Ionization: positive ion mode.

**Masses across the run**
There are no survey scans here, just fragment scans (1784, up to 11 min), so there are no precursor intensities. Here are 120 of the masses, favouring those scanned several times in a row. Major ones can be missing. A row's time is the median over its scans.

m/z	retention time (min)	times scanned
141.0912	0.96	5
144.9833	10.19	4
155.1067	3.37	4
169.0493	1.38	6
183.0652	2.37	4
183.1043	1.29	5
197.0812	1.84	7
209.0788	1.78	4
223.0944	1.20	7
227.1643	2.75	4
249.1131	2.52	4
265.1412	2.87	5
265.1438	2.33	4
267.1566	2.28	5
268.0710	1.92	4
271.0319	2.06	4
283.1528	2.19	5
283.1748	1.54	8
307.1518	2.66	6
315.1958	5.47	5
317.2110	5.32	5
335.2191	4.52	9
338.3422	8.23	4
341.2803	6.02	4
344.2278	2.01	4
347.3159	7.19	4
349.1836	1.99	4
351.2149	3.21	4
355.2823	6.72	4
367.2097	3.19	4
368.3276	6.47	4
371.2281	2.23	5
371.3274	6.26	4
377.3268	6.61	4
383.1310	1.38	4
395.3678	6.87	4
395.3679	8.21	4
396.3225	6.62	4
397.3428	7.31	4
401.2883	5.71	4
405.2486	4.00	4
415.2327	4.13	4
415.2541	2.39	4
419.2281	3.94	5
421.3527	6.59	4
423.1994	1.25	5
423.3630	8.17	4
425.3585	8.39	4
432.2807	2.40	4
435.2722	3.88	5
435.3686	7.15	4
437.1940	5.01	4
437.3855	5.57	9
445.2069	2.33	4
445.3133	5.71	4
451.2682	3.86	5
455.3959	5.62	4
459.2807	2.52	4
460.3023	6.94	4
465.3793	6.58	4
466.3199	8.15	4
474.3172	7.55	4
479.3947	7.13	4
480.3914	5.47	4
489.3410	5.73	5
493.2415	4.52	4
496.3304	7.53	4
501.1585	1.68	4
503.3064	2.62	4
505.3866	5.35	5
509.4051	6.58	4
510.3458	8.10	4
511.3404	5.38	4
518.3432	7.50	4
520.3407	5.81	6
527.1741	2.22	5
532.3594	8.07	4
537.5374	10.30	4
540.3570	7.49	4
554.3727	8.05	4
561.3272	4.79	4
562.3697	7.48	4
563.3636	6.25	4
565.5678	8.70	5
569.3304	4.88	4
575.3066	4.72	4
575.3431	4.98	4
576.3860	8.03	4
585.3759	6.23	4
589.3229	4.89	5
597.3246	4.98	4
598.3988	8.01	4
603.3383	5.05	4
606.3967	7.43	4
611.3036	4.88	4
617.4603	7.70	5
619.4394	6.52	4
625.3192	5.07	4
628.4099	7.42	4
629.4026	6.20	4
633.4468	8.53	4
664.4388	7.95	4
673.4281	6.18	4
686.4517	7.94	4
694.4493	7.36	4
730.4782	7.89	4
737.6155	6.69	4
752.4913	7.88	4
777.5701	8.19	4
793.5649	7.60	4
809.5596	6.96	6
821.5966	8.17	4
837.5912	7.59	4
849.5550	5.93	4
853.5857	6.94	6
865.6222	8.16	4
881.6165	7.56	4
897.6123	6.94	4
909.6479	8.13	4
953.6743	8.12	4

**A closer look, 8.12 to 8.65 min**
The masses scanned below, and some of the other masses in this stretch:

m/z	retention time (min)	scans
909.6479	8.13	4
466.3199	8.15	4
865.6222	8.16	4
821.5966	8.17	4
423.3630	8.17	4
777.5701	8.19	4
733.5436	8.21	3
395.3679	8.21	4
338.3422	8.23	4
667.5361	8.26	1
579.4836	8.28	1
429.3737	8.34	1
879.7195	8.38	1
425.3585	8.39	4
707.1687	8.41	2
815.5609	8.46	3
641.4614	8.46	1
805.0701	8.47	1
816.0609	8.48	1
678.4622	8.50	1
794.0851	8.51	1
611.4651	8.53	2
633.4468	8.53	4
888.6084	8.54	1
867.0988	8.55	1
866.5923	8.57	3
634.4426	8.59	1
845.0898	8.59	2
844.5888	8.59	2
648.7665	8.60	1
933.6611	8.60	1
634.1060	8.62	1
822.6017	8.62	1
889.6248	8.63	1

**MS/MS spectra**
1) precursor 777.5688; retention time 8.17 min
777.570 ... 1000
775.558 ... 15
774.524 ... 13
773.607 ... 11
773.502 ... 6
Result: Tentative composition C40H82NaO12+. Another ion of the same compound would help confirm this.

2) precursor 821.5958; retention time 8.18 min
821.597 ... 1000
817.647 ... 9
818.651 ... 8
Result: Tentative composition C42H86NaO13+. Another ion of the same compound would help confirm this.

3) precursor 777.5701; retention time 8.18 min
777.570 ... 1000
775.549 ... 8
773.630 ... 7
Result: Tentative composition C40H82NaO12+. Another ion of the same compound would help confirm this.

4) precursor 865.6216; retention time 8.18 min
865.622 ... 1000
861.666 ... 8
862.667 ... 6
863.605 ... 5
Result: Tentative composition C44H90NaO14+. Another ion of the same compound would help confirm this.

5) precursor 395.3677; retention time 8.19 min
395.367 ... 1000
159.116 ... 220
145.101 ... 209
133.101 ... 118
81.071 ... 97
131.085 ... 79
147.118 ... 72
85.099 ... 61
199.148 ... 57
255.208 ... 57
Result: The ion is C29H47+. A better scan would help confirm this.
Assigned peaks: 81.071 = C6H9+; 131.085 = C10H11+; 133.101 = C10H13+; 145.101 = C11H13+; 159.116 = C12H15+; 199.148 = C15H19+; 395.367 = C29H47+ (precursor)

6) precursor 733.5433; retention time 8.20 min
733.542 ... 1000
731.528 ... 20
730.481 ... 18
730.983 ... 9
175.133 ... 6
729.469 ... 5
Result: Tentative composition C38H78NaO11+. Another ion of the same compound would help confirm this.

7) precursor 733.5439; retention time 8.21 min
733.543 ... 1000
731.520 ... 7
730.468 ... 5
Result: Tentative composition C38H78NaO11+. Another ion of the same compound would help confirm this.

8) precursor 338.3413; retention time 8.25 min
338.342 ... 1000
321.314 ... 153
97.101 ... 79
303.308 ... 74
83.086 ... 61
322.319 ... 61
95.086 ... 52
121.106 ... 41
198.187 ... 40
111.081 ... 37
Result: Probably FA 22:1 amide, C22H43NO, as [M+H]+.
Assigned peaks: 83.086 = C6H11+; 95.086 = C7H11+; 97.101 = C7H13+; 111.081 = C7H11O+; 321.314 = C22H41O+ (loss of NH3); 338.342 = C22H44NO+ (precursor)

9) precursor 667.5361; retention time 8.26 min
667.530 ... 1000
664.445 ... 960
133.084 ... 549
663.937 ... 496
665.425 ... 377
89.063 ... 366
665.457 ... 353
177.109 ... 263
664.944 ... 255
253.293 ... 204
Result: Tentative composition C36H75O10+. Some main peaks are unassigned, so the spectrum may be mixed.

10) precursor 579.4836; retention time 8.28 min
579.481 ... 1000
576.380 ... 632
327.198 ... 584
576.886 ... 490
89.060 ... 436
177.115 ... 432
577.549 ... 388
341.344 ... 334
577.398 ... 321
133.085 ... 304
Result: Tentative composition C32H67O8+. Some main peaks are unassigned, so the spectrum may be mixed.

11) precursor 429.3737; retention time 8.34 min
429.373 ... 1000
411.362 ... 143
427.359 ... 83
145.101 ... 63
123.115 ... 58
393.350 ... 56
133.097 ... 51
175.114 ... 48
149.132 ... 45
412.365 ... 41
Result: The ion is C29H49O2+.

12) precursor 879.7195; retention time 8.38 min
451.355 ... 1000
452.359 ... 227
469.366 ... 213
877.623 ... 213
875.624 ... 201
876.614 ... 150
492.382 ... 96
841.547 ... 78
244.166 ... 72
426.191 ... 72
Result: Tentative composition C58H96NaO4+. A better scan would help confirm this.

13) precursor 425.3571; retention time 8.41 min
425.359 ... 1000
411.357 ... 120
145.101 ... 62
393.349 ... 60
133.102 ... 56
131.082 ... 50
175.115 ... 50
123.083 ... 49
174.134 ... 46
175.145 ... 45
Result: Fragments with one fitting formula: 174.134 C6H16N5O+, 145.101 C11H13+.

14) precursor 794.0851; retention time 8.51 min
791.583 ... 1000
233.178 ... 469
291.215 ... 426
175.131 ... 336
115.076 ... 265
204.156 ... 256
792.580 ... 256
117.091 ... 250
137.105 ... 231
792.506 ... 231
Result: Fragments with one fitting formula: 117.091 C6H13O2+, 115.076 C6H11O2+.

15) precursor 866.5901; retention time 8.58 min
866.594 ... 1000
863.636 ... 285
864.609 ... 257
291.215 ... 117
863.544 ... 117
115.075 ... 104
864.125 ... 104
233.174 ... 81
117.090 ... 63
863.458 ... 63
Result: Fragments with one fitting formula: 115.075 C6H11O2+.

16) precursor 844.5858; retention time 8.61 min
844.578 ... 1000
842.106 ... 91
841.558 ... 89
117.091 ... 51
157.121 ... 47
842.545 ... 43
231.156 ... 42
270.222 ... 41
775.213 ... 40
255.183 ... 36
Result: Tentative composition C47H84NNaO8P+. Another ion of the same compound would help confirm this.

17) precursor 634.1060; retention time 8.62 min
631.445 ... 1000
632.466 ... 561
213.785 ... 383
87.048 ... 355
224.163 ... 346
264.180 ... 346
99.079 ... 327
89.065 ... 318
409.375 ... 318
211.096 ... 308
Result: Unknown.

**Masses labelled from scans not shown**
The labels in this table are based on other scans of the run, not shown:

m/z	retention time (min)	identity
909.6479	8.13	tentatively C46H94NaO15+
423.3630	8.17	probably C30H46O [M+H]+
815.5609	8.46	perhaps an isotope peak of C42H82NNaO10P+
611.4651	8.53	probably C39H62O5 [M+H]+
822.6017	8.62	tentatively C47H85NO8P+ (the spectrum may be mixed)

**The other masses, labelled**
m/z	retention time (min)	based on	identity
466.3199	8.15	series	likely an ethoxylated polymer, one of a series with steps of C2H4O
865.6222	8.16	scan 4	tentatively C44H90NaO14+
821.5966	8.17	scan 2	tentatively C42H86NaO13+
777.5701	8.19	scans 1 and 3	tentatively C40H82NaO12+
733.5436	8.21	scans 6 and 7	tentatively C38H78NaO11+
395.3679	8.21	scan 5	probably C29H47+
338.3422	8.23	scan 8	likely FA 22:1 amide, C22H43NO [M+H]+, usually a lab contaminant
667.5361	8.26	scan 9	tentatively C36H75O10+ (the spectrum may be mixed)
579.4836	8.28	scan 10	tentatively C32H67O8+ (the spectrum may be mixed)
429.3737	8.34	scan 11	probably C29H49O2+
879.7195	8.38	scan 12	tentatively C58H96NaO4+
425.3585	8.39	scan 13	no label
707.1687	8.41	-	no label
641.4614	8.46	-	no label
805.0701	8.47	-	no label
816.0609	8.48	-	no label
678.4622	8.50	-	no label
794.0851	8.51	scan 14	no label
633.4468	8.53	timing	probably [M+Na]+ of the molecule that gives 611.4651 (C39H62O5)
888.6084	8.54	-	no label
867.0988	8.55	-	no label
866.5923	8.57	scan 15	no label
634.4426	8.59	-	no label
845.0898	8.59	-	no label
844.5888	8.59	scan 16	tentatively C47H84NNaO8P+
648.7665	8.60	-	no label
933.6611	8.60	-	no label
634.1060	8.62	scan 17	no label
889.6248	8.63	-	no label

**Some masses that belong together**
- At 8.53 min, 2 masses probably come from one molecule, C39H62O5: 611.4651 [M+H]+ and 633.4468 [M+Na]+.